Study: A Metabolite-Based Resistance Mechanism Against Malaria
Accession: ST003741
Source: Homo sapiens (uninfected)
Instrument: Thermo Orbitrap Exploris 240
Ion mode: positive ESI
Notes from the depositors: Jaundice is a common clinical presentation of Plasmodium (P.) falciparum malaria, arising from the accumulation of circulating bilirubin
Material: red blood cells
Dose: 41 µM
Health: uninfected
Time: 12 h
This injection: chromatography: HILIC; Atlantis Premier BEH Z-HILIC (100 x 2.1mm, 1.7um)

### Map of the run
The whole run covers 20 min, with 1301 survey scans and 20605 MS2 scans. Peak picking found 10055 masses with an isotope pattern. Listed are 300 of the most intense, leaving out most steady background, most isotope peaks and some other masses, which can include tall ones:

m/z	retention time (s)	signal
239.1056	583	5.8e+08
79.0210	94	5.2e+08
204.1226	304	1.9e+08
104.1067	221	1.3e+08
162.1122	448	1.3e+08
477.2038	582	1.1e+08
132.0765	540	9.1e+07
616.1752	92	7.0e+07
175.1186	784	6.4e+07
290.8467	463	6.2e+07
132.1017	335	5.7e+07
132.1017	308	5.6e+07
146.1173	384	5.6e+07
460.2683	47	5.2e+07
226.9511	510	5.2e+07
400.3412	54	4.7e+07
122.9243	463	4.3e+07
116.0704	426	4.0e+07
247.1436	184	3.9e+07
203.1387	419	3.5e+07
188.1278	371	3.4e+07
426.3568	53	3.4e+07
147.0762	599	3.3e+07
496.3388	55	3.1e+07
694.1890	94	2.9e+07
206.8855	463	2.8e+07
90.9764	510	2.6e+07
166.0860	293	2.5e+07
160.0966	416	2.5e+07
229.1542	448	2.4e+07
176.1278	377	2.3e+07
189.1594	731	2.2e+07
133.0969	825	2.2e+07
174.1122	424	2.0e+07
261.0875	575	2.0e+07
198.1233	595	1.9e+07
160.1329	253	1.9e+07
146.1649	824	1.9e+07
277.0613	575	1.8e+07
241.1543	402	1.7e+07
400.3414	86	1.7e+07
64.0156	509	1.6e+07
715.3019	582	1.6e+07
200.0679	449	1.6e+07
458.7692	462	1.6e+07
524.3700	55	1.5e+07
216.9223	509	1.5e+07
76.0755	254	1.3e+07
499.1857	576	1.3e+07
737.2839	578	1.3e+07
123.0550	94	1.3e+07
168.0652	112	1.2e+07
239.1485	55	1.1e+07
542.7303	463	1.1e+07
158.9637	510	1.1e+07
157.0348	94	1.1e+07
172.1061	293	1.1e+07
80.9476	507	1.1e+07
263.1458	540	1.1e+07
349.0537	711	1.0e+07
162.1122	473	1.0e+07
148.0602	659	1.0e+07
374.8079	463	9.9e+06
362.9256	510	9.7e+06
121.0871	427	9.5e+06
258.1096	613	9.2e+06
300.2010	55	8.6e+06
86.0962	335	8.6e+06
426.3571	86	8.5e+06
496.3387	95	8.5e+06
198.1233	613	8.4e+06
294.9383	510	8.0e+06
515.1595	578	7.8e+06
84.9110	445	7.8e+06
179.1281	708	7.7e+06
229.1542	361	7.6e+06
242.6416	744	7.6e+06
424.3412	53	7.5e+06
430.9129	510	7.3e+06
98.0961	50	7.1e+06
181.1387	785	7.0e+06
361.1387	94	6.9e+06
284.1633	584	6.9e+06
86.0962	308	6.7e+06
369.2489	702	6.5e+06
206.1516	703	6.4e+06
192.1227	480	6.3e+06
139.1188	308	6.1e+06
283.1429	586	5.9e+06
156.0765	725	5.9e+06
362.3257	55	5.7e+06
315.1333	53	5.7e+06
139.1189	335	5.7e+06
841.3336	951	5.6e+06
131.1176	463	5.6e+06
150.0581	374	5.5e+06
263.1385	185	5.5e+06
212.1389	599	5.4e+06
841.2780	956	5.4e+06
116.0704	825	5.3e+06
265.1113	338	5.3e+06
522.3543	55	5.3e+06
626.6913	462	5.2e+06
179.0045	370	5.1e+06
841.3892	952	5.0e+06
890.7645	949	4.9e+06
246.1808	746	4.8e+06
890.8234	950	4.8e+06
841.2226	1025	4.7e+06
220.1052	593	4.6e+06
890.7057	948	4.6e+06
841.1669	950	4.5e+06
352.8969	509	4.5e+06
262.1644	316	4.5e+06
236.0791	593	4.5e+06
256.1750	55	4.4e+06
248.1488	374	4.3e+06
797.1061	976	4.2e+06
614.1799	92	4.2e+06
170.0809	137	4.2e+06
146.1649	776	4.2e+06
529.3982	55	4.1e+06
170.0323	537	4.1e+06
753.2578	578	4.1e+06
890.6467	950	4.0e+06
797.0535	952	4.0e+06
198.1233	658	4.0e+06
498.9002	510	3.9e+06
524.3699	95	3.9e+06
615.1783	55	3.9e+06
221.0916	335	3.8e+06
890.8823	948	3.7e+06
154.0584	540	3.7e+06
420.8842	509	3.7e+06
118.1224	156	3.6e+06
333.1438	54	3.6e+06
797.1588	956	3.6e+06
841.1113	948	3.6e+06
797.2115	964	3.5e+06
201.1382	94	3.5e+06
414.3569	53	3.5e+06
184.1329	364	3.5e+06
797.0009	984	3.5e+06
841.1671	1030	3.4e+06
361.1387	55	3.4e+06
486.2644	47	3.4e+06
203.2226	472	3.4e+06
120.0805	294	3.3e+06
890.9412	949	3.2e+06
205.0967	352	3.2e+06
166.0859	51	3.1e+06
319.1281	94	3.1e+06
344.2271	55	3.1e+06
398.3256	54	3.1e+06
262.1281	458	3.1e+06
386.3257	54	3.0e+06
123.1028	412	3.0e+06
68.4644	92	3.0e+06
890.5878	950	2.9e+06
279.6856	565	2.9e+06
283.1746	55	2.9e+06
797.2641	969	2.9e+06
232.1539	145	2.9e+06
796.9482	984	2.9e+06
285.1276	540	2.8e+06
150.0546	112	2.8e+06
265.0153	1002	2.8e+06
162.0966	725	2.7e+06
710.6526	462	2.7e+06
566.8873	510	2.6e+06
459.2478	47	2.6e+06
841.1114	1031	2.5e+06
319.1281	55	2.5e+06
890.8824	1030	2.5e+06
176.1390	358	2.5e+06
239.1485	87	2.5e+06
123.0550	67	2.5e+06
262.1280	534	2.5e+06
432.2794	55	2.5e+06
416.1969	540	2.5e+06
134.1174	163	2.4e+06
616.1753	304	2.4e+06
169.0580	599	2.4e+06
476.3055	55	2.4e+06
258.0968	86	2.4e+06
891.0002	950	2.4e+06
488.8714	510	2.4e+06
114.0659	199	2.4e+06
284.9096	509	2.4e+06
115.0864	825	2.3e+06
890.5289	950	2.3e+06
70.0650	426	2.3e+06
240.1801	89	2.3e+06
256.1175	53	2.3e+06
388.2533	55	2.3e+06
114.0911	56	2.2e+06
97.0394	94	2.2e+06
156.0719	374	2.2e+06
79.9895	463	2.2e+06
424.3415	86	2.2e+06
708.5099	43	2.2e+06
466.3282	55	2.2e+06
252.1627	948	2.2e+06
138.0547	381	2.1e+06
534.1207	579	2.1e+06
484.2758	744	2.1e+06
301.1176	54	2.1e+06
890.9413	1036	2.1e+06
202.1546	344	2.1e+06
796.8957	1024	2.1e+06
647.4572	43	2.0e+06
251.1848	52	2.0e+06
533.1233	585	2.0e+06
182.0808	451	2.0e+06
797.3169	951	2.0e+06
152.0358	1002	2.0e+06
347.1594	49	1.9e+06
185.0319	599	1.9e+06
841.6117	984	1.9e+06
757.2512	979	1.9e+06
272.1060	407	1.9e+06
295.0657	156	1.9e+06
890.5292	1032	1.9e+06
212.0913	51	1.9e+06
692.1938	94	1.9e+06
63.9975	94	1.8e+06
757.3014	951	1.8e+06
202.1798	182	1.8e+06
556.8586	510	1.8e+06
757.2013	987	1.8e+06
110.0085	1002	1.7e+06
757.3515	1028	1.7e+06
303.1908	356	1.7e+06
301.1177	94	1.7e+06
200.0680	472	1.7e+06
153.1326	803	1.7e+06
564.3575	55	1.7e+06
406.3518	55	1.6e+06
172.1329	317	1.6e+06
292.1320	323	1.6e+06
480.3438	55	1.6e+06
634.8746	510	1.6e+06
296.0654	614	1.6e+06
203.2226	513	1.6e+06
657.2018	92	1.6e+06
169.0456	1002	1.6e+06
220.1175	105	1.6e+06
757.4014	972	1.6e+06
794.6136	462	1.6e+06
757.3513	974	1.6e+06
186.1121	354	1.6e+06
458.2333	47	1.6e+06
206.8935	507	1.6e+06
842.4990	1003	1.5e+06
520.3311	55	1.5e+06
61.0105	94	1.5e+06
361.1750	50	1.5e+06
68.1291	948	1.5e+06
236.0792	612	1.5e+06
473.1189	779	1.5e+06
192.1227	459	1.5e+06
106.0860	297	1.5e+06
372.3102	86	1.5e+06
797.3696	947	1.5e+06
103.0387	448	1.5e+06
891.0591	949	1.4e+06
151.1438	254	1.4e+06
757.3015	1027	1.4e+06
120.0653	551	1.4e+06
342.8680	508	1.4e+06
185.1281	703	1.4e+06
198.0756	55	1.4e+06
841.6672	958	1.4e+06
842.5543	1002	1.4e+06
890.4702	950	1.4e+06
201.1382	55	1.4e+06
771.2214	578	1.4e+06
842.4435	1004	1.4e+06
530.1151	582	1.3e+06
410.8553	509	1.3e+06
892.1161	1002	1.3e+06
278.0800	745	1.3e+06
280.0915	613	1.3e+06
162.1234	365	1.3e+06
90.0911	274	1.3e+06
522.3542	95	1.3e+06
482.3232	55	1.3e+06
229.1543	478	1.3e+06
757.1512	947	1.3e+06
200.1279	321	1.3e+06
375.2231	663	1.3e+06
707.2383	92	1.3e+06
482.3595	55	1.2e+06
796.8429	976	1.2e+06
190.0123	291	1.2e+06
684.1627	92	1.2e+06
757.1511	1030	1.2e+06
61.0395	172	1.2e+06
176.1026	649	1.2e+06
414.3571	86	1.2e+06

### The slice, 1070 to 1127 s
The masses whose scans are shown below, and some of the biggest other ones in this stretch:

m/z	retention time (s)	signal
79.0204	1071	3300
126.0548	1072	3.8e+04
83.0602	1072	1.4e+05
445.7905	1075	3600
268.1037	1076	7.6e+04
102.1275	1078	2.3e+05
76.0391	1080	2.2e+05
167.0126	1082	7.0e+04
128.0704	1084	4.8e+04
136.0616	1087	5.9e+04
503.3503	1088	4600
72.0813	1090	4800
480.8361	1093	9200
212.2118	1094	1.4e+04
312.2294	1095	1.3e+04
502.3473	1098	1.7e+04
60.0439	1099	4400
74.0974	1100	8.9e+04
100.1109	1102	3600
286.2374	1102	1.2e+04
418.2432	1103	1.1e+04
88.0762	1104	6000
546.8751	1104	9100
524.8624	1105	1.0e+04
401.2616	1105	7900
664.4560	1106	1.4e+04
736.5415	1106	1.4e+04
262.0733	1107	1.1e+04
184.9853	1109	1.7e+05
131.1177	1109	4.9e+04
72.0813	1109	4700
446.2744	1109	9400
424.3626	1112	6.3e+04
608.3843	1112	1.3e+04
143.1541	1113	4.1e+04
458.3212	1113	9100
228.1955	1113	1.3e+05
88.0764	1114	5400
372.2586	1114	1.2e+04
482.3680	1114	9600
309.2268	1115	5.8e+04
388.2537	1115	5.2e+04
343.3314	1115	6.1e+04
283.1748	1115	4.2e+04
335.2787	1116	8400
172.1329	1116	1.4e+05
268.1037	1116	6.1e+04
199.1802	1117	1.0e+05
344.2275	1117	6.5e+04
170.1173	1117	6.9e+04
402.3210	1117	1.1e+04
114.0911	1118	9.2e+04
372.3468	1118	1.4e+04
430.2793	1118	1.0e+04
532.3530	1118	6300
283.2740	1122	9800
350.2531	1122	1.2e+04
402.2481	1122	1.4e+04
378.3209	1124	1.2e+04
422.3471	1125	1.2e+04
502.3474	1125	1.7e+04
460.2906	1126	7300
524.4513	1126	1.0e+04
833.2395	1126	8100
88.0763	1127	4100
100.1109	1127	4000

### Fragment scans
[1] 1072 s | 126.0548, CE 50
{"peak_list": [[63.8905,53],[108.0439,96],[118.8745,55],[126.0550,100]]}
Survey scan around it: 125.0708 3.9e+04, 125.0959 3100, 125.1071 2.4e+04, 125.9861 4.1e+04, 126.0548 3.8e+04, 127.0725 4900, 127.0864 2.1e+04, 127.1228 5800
Ion formula C6H8NO2+; adduct and structure open. The spectrum may be mixed.

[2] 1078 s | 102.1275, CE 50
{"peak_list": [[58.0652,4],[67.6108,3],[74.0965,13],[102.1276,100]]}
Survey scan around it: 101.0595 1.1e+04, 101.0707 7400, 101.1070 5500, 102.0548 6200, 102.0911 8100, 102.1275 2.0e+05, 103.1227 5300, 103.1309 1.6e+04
Likely formula C6H15N ([M+H]+, ion C6H16N+). Confidence 0.91. Class: Organonitrogen compounds.
Ranked candidates for C6H15N [M+H]+: 50% Triethylamine, CCN(CC)CC; 50% something else
Peaks: 102.1276 = C6H16N+ precursor; 74.0965 = C4H12N+ (loss of C2H4); 58.0652 = C3H8N+ (loss of C3H8)

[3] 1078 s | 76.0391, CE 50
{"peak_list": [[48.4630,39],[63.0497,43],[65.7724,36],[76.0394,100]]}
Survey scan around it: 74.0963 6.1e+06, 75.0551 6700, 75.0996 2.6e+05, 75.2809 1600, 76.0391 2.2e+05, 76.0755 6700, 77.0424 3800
Tentative composition C2H6NO2+. This scan alone may not settle the call. Some main peaks are unassigned, so the spectrum may be mixed.

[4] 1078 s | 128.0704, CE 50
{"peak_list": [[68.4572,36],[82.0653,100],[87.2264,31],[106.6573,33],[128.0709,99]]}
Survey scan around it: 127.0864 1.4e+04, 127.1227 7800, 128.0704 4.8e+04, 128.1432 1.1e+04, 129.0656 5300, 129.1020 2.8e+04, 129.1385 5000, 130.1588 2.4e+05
Ion formula C6H10NO2+; adduct and structure open. This scan alone may not settle the call.

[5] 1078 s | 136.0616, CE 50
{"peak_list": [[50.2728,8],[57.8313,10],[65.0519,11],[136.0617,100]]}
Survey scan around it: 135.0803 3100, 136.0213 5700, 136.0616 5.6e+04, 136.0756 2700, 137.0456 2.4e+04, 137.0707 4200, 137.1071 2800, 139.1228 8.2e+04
Ion formula C5H6N5+; adduct and structure open. This scan alone may not settle the call.

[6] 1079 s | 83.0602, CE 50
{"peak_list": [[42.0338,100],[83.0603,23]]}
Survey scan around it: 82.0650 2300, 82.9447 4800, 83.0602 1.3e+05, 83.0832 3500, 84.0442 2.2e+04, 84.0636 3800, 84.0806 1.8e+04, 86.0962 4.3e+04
Ion formula C4H7N2+; adduct and structure open. This scan alone may not settle the call. Confidence 0.97.
Peaks: 83.0603 = C4H7N2+ precursor; 42.0338 = C2H4N+ (loss of C2H3N)

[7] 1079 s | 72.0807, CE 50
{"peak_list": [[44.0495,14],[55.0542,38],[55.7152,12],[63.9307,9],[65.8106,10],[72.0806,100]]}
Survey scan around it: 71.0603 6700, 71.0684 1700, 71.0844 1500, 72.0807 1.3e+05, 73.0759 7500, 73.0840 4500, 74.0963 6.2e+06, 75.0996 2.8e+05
Likely formula C4H9N ([M+H]+, ion C4H10N+). Confidence 0.84.
Ranked candidates: 6% Pyrrolidine, C1CCNC1 as [M+H]+; 3% butan-1-imine, CCCC=N as [M+H]+; 3% 1-aminobutan-2-ol, CCC(O)CN as [M+H-H2O]+; 88% something else
Peaks: 72.0806 = C4H10N+ precursor; 55.0542 = C4H7+ (loss of NH3); 44.0495 = C2H6N+ (loss of C2H4)

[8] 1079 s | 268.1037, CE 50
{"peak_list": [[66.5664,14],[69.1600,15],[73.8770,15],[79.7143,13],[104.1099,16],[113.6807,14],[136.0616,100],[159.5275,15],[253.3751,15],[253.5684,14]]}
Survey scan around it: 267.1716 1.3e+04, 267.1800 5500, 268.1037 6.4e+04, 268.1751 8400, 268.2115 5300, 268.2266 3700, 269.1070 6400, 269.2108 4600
Ion formula C10H14N5O4+; adduct and structure open. Some main peaks are unassigned, so the spectrum may be mixed.

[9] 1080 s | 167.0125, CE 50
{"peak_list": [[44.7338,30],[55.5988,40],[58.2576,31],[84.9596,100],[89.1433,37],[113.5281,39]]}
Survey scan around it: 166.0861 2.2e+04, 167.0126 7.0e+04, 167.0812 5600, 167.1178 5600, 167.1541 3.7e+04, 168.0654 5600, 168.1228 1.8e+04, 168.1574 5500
Reads as calcium adduct ion (CaC5H7N2O2+). This scan alone may not settle the call. Confidence 0.85.

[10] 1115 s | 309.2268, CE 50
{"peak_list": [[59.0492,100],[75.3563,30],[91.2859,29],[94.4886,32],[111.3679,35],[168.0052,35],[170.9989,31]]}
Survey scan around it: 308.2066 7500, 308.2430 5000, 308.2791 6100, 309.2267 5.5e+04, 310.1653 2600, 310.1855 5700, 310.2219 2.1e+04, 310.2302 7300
Tentative composition C15H33O6+. Some main peaks are unassigned, so the spectrum may be mixed.

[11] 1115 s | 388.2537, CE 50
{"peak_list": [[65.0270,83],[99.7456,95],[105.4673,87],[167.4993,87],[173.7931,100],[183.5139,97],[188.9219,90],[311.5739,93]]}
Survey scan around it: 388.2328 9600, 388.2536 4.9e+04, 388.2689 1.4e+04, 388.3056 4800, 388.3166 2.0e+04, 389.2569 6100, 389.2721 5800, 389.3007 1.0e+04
Tentative composition C16H38NO9+. This scan alone may not settle the call. Some main peaks are unassigned, so the spectrum may be mixed. The spectrum may be mixed.

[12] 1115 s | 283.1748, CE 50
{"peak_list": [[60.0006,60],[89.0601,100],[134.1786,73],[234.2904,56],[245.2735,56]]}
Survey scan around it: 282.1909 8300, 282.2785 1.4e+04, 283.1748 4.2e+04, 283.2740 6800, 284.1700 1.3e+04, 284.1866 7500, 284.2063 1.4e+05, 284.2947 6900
Tentative composition C12H27O7+. Some main peaks are unassigned, so the spectrum may be mixed.

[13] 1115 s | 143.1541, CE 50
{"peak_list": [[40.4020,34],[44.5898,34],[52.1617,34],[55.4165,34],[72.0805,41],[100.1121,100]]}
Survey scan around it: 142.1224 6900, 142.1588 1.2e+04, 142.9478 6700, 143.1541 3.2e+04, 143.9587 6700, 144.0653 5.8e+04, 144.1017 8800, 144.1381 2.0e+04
Ion formula C8H19N2+; adduct and structure open. Confidence 1.00.
Peaks: 100.1121 = C6H14N+ (loss of C2H5N); 72.0805 = C4H10N+ (loss of C4H9N)

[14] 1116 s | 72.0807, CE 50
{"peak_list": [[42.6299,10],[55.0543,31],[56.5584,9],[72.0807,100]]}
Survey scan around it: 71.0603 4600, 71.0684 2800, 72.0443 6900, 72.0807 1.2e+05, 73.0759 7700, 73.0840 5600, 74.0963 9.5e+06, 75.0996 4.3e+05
Ion formula C4H10N+; adduct and structure open. This scan alone may not settle the call. Confidence 0.98.
Peaks: 72.0807 = C4H10N+ precursor; 55.0543 = C4H7+ (loss of NH3)

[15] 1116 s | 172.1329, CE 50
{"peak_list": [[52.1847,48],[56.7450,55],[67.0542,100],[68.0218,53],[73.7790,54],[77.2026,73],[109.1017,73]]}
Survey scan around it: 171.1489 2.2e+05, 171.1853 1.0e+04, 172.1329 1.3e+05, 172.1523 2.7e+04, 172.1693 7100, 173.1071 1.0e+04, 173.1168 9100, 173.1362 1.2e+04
Ion formula C9H18NO2+; adduct and structure open. Some main peaks are unassigned, so the spectrum may be mixed.

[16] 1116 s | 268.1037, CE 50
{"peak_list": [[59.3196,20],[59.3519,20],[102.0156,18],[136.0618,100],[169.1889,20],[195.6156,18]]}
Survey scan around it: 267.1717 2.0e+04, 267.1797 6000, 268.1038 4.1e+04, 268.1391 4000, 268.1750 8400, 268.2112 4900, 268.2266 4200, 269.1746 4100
Tentative composition C10H14N5O4+. Confidence 0.79.
Ranked candidates for C10H13N5O4 [M+H]+: 16% 2-(hydroxymethyl)-5-(2-imino-1H-purin-9-yl)oxolane-3,4-diol, N=c1nc2c(c[nH]1)ncn2C1OC(CO)C(O)C1O; 5% Adenosine, Nc1ncnc2c1ncn2C1OC(CO)C(O)C1O; 4% 2-(6-aminopurin-9-yl)oxane-3,4,5-triol, Nc1ncnc2c1ncn2C1OCC(O)C(O)C1O; 75% something else
Peaks: 136.0618 = C5H6N5+

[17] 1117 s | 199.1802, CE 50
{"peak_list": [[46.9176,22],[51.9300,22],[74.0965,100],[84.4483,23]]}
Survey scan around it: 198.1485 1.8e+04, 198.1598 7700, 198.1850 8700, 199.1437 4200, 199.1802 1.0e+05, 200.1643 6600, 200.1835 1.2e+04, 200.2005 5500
Tentative composition C11H23N2O+. Confidence 0.81.
Peaks: 74.0965 = C4H12N+

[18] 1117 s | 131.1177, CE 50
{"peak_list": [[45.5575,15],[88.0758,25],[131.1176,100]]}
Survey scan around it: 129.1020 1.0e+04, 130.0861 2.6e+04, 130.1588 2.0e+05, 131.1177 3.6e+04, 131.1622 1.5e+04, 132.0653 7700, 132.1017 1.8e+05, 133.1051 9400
Likely formula C6H14N2O ([M+H]+, ion C6H15N2O+). This scan alone may not settle the call. Confidence 0.79.
Peaks: 131.1176 = C6H15N2O+ precursor; 88.0758 = C4H10NO+ (loss of C2H5N)

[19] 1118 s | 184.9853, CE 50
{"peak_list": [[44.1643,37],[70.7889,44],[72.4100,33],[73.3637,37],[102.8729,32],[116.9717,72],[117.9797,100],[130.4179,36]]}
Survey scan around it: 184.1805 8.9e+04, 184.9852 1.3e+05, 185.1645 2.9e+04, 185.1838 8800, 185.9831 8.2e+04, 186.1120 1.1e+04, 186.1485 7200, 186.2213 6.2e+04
Likely inorganic or metal-containing ion. This scan alone may not settle the call. Confidence 0.78.

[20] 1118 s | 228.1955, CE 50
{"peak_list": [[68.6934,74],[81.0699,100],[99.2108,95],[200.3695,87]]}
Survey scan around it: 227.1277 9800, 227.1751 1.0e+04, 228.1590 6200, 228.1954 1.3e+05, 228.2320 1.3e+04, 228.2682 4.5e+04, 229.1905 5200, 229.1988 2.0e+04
Ion formula C13H26NO2+; adduct and structure open. This scan alone may not settle the call.

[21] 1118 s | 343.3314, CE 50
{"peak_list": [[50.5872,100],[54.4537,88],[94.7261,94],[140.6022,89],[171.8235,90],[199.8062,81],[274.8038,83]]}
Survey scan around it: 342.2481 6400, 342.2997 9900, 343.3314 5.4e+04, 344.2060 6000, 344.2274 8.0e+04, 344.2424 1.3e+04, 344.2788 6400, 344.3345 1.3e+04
Tentative composition C20H43N2O2+. Some main peaks are unassigned, so the spectrum may be mixed.

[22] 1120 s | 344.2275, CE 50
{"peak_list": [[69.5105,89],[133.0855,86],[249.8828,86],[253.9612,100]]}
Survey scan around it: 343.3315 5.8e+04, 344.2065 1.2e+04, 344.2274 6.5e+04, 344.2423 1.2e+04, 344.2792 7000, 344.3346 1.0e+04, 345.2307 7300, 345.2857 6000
Tentative composition C14H34NO8+. This scan alone may not settle the call. Some main peaks are unassigned, so the spectrum may be mixed.

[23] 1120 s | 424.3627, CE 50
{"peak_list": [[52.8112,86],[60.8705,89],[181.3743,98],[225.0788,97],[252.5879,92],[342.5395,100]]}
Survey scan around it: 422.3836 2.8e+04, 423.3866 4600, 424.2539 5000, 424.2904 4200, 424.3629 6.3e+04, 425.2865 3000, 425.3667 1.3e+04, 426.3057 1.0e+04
Tentative composition C22H50NO6+. This scan alone may not settle the call. Some main peaks are unassigned, so the spectrum may be mixed.

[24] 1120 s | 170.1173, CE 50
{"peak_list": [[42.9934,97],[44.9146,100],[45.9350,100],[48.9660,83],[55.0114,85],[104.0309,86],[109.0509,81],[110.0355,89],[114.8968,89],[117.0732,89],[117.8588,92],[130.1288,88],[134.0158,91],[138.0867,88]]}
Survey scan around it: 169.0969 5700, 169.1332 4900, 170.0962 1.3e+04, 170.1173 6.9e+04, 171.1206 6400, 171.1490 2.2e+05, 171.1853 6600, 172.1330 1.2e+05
Ion formula C9H16NO2+; adduct and structure open. This scan alone may not settle the call. Some main peaks are unassigned, so the spectrum may be mixed.

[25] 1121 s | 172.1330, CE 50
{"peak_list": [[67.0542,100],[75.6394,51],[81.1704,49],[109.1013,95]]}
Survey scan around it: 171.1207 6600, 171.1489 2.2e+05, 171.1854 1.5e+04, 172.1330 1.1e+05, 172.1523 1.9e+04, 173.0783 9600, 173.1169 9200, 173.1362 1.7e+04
Ion formula C9H18NO2+; adduct and structure open. Confidence 1.00.
Peaks: 109.1013 = C8H13+ (loss of CH5NO2); 67.0542 = C5H7+

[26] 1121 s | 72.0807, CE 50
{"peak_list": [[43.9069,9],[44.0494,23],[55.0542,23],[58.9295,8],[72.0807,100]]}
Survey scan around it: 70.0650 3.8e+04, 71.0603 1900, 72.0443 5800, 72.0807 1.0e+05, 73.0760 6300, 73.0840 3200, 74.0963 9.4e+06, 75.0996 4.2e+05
Likely formula C4H9N ([M+H]+, ion C4H10N+). Confidence 0.86.
Ranked candidates for C4H9N [M+H]+: 18% Pyrrolidine, C1CCNC1; 82% something else
Peaks: 72.0807 = C4H10N+ precursor; 55.0542 = C4H7+ (loss of NH3); 44.0494 = C2H6N+ (loss of C2H4)

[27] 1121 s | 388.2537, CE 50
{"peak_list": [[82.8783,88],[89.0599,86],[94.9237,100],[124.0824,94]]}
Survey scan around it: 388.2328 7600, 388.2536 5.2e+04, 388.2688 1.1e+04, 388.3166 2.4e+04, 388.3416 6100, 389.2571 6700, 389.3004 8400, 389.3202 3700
Tentative composition C16H38NO9+. This scan alone may not settle the call. Some main peaks are unassigned, so the spectrum may be mixed. The spectrum may be mixed.

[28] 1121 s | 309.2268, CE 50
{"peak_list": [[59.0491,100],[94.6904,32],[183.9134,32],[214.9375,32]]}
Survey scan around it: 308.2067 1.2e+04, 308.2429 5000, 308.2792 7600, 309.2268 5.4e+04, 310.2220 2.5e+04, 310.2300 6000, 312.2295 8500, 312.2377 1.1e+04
Tentative composition C15H33O6+. Confidence 0.61.
Ranked candidates for C15H32O6 [M+H]+: 42% PPG (5), CC(O)COC(C)COC(C)COC(C)COC(C)CO; 58% something else
Peaks: 59.0491 = C3H7O+

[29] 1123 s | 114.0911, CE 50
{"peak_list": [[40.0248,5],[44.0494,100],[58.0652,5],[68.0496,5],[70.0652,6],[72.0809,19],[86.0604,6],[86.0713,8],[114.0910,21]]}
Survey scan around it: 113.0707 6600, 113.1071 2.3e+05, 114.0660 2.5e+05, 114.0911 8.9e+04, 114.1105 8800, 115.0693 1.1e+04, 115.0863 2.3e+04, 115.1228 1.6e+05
Ion formula C6H12NO+; adduct and structure open. Confidence 0.97.
Peaks: 114.0910 = C6H12NO+ precursor; 86.0604 = C4H8NO+ (loss of C2H4); 72.0809 = C4H10N+ (loss of C2H2O); 70.0652 = C4H8N+ (loss of C2H4O); 68.0496 = C4H6N+ (loss of C2H6O); 58.0652 = C3H8N+ (loss of C3H4O); 44.0494 = C2H6N+ (loss of C4H6O)

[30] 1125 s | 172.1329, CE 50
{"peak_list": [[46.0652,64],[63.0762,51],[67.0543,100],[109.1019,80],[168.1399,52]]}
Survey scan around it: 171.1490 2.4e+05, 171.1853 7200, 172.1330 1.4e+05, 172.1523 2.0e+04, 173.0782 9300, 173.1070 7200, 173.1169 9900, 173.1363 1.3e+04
Ion formula C9H18NO2+; adduct and structure open. Confidence 0.99.
Ranked candidates for C9H17NO2 [M+H]+: 25% 1-Amino-4-ethylcyclohexanecarboxylic acid, CCC1CCC(N)(C(=O)O)CC1; 4% gabapentin, NCC1(CC(=O)O)CCCCC1; 71% something else
Peaks: 109.1019 = C8H13+ (loss of CH5NO2); 67.0543 = C5H7+; 46.0652 = C2H8N+

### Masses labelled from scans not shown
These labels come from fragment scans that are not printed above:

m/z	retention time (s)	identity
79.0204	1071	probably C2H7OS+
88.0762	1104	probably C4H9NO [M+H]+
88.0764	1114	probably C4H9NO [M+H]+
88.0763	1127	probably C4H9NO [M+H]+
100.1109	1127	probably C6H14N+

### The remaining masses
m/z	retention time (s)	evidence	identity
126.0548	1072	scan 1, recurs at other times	probably C6H8NO2+ (the spectrum may be mixed) (perhaps background, or a peak's tail)
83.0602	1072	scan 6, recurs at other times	probably C4H7N2+ (perhaps background, or a peak's tail)
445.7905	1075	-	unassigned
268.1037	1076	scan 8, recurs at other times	probably C10H14N5O4+ (the spectrum may be mixed) (perhaps background, or a peak's tail)
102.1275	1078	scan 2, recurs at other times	probably C6H15N [M+H]+ (perhaps background, or a peak's tail)
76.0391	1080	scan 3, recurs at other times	tentatively C2H6NO2+ (the spectrum may be mixed) (perhaps background, or a peak's tail)
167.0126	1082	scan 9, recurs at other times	probably a calcium adduct ion (perhaps background, or a peak's tail)
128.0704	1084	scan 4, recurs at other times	probably C6H10NO2+ (perhaps background, or a peak's tail)
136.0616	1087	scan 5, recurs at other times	probably C5H6N5+ (perhaps background, or a peak's tail)
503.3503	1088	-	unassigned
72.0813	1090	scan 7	probably C4H9N [M+H]+
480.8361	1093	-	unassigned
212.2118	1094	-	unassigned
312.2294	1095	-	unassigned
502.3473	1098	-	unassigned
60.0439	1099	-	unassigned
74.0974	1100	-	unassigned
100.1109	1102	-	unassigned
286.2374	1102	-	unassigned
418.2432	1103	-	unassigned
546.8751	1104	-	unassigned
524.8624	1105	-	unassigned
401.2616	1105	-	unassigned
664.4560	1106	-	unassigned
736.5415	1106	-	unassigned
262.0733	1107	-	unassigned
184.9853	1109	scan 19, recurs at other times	probably an inorganic or metal-containing ion (perhaps background, or a peak's tail)
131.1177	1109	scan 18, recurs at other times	probably C6H14N2O [M+H]+ (perhaps background, or a peak's tail)
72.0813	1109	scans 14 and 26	probably C4H9N [M+H]+
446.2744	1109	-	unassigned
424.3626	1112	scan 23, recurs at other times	tentatively C22H50NO6+ (the spectrum may be mixed) (perhaps background, or a peak's tail)
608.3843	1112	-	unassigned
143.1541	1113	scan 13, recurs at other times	C8H19N2+ (perhaps background, or a peak's tail)
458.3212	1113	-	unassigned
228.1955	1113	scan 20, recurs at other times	probably C13H26NO2+ (perhaps background, or a peak's tail)
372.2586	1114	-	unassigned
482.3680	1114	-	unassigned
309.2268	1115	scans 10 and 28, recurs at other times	tentatively C15H33O6+ (the spectrum may be mixed) (perhaps background, or a peak's tail)
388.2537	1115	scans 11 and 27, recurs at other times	tentatively C16H38NO9+ (the spectrum may be mixed) (perhaps background, or a peak's tail)
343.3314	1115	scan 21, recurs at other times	tentatively C20H43N2O2+ (the spectrum may be mixed) (perhaps background, or a peak's tail)
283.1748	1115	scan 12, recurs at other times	tentatively C12H27O7+ (the spectrum may be mixed) (perhaps background, or a peak's tail)
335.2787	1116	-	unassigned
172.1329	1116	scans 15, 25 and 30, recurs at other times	probably C9H18NO2+ (the spectrum may be mixed) (perhaps background, or a peak's tail)
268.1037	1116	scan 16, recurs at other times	tentatively C10H14N5O4+ (perhaps background, or a peak's tail)
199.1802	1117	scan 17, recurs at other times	tentatively C11H23N2O+ (perhaps background, or a peak's tail)
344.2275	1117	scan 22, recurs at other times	tentatively C14H34NO8+ (the spectrum may be mixed) (perhaps background, or a peak's tail)
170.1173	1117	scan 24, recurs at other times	probably C9H16NO2+ (the spectrum may be mixed) (perhaps background, or a peak's tail)
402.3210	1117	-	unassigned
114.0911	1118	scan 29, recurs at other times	C6H12NO+ (perhaps background, or a peak's tail)
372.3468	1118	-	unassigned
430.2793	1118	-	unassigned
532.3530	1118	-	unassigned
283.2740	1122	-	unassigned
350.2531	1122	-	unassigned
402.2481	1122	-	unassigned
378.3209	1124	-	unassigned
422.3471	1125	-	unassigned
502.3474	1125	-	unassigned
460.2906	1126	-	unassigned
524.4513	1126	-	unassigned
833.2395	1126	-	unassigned